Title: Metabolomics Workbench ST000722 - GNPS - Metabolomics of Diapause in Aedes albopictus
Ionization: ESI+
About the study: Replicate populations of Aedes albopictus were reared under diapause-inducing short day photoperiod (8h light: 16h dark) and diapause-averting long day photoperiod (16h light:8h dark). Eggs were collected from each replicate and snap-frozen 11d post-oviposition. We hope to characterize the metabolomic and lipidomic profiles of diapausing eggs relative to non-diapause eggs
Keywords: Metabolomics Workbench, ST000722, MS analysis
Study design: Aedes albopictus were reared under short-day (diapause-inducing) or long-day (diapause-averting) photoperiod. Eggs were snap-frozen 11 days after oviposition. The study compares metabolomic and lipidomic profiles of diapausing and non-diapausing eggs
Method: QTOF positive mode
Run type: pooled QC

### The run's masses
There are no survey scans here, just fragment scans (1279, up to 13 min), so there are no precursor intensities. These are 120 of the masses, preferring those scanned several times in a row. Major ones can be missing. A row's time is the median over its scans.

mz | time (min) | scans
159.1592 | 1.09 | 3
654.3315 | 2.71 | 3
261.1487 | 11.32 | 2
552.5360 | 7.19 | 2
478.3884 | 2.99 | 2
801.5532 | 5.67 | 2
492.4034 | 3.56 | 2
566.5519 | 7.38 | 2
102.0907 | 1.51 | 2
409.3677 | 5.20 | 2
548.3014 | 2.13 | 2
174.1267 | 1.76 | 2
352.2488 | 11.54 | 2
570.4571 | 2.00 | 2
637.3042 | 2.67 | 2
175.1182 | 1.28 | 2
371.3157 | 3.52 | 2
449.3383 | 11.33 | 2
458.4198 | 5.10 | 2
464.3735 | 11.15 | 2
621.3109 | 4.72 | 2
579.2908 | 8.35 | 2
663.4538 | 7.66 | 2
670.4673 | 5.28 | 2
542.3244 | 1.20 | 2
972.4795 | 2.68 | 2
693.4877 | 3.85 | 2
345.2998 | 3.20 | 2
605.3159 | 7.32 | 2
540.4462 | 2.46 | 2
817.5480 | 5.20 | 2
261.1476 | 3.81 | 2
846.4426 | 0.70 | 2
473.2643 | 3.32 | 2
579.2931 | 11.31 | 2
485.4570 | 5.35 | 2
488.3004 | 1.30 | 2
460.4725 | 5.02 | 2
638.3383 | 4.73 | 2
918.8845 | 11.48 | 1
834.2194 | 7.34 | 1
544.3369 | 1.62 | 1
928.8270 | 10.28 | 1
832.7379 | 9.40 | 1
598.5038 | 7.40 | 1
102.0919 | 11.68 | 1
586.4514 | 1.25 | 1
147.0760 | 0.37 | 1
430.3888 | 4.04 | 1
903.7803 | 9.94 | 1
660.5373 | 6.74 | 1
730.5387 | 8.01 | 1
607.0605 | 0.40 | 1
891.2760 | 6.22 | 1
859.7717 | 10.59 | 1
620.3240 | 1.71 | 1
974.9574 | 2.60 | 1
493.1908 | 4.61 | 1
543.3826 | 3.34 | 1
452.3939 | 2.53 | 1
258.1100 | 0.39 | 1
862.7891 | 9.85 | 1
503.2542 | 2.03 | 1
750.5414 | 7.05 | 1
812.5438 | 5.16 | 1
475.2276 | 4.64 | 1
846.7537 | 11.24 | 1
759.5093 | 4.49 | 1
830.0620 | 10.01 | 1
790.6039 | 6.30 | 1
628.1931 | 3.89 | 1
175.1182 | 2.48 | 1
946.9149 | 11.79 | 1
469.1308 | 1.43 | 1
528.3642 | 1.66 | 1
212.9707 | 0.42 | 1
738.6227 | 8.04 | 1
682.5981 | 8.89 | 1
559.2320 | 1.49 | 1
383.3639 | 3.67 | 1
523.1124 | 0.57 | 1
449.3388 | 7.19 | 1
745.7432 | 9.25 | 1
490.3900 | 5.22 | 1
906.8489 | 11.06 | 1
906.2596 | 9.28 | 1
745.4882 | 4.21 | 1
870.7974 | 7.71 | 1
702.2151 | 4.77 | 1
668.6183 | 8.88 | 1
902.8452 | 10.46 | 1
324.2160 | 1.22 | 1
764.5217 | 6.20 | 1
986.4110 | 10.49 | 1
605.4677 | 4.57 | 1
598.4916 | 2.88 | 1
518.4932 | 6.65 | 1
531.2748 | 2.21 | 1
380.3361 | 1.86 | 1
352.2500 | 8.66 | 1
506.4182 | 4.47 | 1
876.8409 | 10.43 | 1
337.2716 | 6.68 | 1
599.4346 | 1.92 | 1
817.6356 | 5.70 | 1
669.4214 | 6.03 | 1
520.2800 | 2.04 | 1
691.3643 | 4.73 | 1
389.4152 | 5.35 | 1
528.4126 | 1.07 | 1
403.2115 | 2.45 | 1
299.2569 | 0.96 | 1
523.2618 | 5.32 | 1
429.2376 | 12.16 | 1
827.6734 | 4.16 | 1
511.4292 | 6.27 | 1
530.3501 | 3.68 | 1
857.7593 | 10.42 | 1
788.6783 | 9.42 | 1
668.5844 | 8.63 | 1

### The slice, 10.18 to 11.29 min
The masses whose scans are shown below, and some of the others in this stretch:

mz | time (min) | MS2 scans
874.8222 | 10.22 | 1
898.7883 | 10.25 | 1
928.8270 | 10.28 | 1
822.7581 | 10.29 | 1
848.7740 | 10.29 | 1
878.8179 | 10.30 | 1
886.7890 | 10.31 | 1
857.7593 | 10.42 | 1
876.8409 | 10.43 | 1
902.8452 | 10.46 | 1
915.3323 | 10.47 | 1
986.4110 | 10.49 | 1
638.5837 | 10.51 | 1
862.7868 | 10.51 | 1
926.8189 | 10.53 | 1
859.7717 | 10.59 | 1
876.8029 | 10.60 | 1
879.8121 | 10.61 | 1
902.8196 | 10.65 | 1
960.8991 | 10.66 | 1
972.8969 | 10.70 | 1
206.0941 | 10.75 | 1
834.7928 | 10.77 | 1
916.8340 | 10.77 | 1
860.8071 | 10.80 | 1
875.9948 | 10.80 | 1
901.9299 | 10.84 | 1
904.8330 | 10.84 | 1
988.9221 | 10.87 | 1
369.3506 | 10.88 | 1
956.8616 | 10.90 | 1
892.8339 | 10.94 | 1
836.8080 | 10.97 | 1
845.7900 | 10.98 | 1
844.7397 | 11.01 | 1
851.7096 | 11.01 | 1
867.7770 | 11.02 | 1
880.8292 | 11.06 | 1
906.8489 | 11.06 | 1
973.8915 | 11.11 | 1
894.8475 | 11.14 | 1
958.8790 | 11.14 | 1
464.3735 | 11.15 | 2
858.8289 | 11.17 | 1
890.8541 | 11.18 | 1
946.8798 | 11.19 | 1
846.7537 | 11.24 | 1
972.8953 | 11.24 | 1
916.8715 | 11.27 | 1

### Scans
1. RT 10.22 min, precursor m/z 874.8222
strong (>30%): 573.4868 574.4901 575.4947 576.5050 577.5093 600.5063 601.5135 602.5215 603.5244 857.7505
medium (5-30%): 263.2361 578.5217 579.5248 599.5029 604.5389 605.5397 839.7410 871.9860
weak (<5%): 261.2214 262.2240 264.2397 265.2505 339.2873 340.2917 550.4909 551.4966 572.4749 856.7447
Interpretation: Best ion formula, uncertain: C56H108NO5+.

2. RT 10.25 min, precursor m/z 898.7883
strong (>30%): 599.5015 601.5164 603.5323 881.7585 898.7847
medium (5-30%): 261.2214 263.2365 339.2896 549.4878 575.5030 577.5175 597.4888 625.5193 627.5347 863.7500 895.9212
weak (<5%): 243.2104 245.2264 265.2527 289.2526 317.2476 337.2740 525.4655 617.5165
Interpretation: [M+NH4]+ of TG 54:5, C57H100O6 (rule-based lipid annotation).
Peak formulas, by exact mass: 261.2214: C18H29O+; 263.2365: C18H31O+; 265.2527: C18H33O+; 339.2896: C21H39O3+; 549.4878: C35H65O4+; 575.5030: C37H67O4+; 577.5175: C37H69O4+; 597.4888: C39H65O4+; 599.5015: C39H67O4+; 601.5164: C39H69O4+; 603.5323: C39H71O4+; 625.5193: C41H69O4+; 627.5347: C41H71O4+; 863.7500: C57H99O5+ (loss of H2O + NH3); 881.7585: C57H101O6+ (loss of NH3); 898.7847: C57H104NO6+ (precursor)

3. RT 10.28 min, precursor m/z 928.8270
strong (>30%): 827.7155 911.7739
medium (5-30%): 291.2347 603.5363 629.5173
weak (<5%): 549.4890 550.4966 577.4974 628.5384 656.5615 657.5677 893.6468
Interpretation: Best ion formula, uncertain: C59H110NO6+.

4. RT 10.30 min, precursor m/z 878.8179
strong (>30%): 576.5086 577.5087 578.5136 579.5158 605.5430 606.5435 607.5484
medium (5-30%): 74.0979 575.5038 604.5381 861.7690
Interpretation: Best ion formula, uncertain: C55H108NO6+. Confidence 0.85.
Peak formulas, by exact mass: 578.5136: C36H68NO4+; 606.5435: C38H72NO4+

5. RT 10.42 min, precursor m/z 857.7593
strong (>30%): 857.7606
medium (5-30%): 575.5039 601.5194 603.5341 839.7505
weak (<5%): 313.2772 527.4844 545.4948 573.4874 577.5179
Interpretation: Best ion formula, uncertain: C55H101O6+.
Peak formulas, by exact mass: 527.4844: C36H63O2+; 545.4948: C36H65O3+; 573.4874: C37H65O4+; 575.5039: C37H67O4+; 577.5179: C37H69O4+; 601.5194: C39H69O4+; 603.5341: C39H71O4+; 839.7505: C55H99O5+ (loss of H2O); 857.7606: C55H101O6+ (precursor)

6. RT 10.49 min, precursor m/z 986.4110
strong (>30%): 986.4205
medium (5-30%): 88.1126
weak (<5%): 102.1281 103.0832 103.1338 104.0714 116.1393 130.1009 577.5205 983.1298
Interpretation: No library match. Formula: undetermined. Small ions: 104.0714 C4H10NO2+, 102.1281 C6H16N+, 88.1126 C5H14N+.

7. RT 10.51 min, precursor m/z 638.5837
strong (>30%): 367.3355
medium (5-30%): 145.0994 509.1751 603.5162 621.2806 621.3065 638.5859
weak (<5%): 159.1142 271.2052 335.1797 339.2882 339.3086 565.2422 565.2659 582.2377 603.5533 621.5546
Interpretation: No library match. Formula candidates: C43H76NO2+, score 0.25.

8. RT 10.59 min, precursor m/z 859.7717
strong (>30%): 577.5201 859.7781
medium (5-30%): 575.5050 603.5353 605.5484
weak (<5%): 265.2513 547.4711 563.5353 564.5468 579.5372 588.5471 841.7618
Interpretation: C55H103O6+; most likely C55H102O6 as [M+H]+. No structure assigned. Confidence 0.97. Likely class: Glycerolipids.
Peak formulas, by exact mass: 575.5050: C37H67O4+; 577.5201: C37H69O4+; 579.5372: C37H71O4+; 603.5353: C39H71O4+; 605.5484: C39H73O4+; 841.7618: C55H101O5+ (loss of H2O); 859.7781: C55H103O6+ (precursor)

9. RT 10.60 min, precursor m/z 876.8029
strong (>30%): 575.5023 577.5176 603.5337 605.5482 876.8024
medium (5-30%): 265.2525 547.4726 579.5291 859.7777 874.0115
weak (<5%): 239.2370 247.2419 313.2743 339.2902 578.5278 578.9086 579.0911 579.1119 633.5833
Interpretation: Appears at about the same time as scan 8, and the two masses fit one molecule, C55H102O6, as [M+H]+ there and [M+NH4]+ here. Lipid: TG 52:2 (C55H102O6, [M+NH4]+).
Peak formulas, by exact mass: 265.2525: C18H33O+; 339.2902: C21H39O3+; 547.4726: C35H63O4+; 575.5023: C37H67O4+; 577.5176: C37H69O4+; 603.5337: C39H71O4+; 605.5482: C39H73O4+; 859.7777: C55H103O6+ (loss of NH3); 876.8024: C55H106NO6+ (precursor)

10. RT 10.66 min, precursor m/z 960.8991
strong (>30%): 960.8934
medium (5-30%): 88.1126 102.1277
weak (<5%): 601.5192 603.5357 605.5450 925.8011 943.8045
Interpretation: Best ion formula, uncertain: C61H118NO6+. Confidence 0.83.
Peak formulas, by exact mass: 603.5357: C39H71O4+; 960.8934: C61H118NO6+ (precursor)

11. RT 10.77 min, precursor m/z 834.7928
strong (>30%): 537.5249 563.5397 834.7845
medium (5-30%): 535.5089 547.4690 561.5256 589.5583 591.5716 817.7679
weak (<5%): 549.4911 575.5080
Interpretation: Best ion formula, uncertain: C53H104NO5+.
Peak formulas, by exact mass: 535.5089: C35H67O3+; 537.5249: C35H69O3+; 561.5256: C37H69O3+; 563.5397: C37H71O3+; 589.5583: C39H73O3+; 591.5716: C39H75O3+; 817.7679: C53H101O5+ (loss of NH3); 834.7845: C53H104NO5+ (precursor)

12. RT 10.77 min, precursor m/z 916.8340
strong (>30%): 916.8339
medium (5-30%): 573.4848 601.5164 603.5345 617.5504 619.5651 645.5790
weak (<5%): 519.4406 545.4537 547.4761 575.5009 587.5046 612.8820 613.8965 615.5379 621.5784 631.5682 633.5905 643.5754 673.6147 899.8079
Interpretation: Level 3: TG 55:3 | C58H106O6 | [M+NH4]+.
Peak formulas, by exact mass: 519.4406: C33H59O4+; 573.4848: C37H65O4+; 575.5009: C37H67O4+; 587.5046: C38H67O4+; 601.5164: C39H69O4+; 603.5345: C39H71O4+; 615.5379: C40H71O4+; 617.5504: C40H73O4+; 619.5651: C40H75O4+; 631.5682: C41H75O4+; 645.5790: C42H77O4+; 673.6147: C44H81O4+; 899.8079: C58H107O6+ (loss of NH3); 916.8339: C58H110NO6+ (precursor)

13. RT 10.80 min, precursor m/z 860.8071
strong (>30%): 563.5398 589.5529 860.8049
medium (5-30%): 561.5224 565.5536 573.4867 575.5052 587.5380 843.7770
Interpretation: C55H106NO5+; most likely C55H102O5 as [M+NH4]+. No structure assigned. Confidence 0.99.
Peak formulas, by exact mass: 561.5224: C37H69O3+; 563.5398: C37H71O3+; 565.5536: C37H73O3+; 575.5052: C37H67O4+; 587.5380: C39H71O3+; 589.5529: C39H73O3+; 843.7770: C55H103O5+ (loss of NH3); 860.8049: C55H106NO5+ (precursor)

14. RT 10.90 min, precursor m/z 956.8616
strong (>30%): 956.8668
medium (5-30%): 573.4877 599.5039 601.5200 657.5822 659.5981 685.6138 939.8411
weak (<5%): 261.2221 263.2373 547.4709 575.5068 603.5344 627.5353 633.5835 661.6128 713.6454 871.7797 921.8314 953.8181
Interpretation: Lipid: TG 58:4 (C61H110O6, [M+NH4]+).
Peak formulas, by exact mass: 547.4709: C35H63O4+; 573.4877: C37H65O4+; 575.5068: C37H67O4+; 599.5039: C39H67O4+; 601.5200: C39H69O4+; 627.5353: C41H71O4+; 633.5835: C41H77O4+; 657.5822: C43H77O4+; 659.5981: C43H79O4+; 661.6128: C43H81O4+; 685.6138: C45H81O4+; 713.6454: C47H85O4+; 921.8314: C61H109O5+ (loss of H2O + NH3); 939.8411: C61H111O6+ (loss of NH3); 956.8668: C61H114NO6+ (precursor)

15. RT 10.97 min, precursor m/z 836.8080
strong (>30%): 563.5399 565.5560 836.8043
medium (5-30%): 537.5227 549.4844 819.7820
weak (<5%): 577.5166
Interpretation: Best ion formula, uncertain: C53H106NO5+.
Peak formulas, by exact mass: 537.5227: C35H69O3+; 563.5399: C37H71O3+; 565.5560: C37H73O3+; 819.7820: C53H103O5+ (loss of NH3); 836.8043: C53H106NO5+ (precursor)

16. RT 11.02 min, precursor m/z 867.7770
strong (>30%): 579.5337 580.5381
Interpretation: Best ion formula, uncertain: C55H104NaO5+.

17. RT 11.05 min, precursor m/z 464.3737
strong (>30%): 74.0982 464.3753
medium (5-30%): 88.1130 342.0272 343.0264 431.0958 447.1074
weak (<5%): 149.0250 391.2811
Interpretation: Best ion formula, uncertain: C28H50NO4+. This scan alone may not settle the call.

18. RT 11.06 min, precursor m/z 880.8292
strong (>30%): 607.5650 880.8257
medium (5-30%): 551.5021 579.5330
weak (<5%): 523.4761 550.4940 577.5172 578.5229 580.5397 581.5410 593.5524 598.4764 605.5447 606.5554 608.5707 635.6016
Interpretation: [M+NH4]+ of TG 52:0, C55H106O6 (rule-based lipid annotation).
Peak formulas, by exact mass: 551.5021: C35H67O4+; 579.5330: C37H71O4+; 593.5524: C38H73O4+; 607.5650: C39H75O4+; 880.8257: C55H110NO6+ (precursor)

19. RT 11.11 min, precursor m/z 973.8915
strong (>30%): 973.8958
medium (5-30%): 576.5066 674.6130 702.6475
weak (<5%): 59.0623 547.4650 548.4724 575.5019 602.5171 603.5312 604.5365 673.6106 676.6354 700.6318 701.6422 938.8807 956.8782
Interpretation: Best ion formula, uncertain: C62H118NO6+.

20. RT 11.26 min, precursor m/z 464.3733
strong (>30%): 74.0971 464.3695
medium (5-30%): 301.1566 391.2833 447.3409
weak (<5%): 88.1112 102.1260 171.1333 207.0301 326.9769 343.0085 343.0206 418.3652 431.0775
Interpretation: Best ion formula, uncertain: C28H50NO4+. This scan alone may not settle the call. Confidence 0.75.
Peak formulas, by exact mass: 74.0971: C4H12N+; 88.1112: C5H14N+; 391.2833: C24H39O4+ (loss of C4H11N); 464.3695: C28H50NO4+ (precursor)

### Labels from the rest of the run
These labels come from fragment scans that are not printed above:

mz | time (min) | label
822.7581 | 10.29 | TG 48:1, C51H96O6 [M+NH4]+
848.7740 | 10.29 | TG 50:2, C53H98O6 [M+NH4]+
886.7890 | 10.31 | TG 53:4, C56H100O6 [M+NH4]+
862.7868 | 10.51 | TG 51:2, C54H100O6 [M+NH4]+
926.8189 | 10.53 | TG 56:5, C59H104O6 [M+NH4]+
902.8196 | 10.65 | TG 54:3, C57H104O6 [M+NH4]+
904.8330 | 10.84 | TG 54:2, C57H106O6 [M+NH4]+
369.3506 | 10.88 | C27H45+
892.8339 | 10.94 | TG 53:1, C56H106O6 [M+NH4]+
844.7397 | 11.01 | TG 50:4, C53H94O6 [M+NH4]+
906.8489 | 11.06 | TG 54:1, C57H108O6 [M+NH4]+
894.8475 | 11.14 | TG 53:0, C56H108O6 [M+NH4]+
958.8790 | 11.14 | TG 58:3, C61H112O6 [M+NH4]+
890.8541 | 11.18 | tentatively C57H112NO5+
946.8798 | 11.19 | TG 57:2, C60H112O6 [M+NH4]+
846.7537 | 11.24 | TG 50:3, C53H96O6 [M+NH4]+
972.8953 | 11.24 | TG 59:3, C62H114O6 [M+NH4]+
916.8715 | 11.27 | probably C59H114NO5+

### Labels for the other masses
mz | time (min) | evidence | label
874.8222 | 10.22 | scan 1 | tentatively C56H108NO5+
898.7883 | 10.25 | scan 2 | TG 54:5, C57H100O6 [M+NH4]+
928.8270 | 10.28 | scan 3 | tentatively C59H110NO6+
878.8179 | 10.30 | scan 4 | tentatively C55H108NO6+
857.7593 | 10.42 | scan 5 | tentatively C55H101O6+
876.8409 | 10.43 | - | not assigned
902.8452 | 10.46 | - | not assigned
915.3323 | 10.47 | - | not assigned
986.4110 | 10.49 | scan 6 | not assigned
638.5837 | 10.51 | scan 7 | not assigned
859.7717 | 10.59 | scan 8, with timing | probably [M+H]+ of the molecule that gives 876.8029 (TG 52:2)
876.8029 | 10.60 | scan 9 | TG 52:2, C55H102O6 [M+NH4]+
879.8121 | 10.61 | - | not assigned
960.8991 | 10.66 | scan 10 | tentatively C61H118NO6+
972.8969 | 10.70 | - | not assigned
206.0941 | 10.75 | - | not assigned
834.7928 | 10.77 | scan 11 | tentatively C53H104NO5+
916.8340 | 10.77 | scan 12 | TG 55:3, C58H106O6 [M+NH4]+
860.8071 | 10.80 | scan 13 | probably C55H102O5 [M+NH4]+
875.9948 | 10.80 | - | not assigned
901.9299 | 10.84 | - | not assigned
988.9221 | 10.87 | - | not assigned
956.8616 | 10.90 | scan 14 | TG 58:4, C61H110O6 [M+NH4]+
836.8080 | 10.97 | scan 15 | tentatively C53H106NO5+
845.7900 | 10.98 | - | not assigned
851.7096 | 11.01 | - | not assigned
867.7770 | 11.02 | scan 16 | tentatively C55H104NaO5+
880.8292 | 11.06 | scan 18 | TG 52:0, C55H106O6 [M+NH4]+
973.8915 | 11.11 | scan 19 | perhaps an isotope peak of C62H118NO6+
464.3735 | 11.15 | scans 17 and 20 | tentatively C28H50NO4+
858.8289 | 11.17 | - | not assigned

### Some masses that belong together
- At 10.60 min, 2 masses probably come from one molecule, TG 52:2 (C55H102O6): 876.8029 [M+NH4]+ and 859.7717 [M+H]+.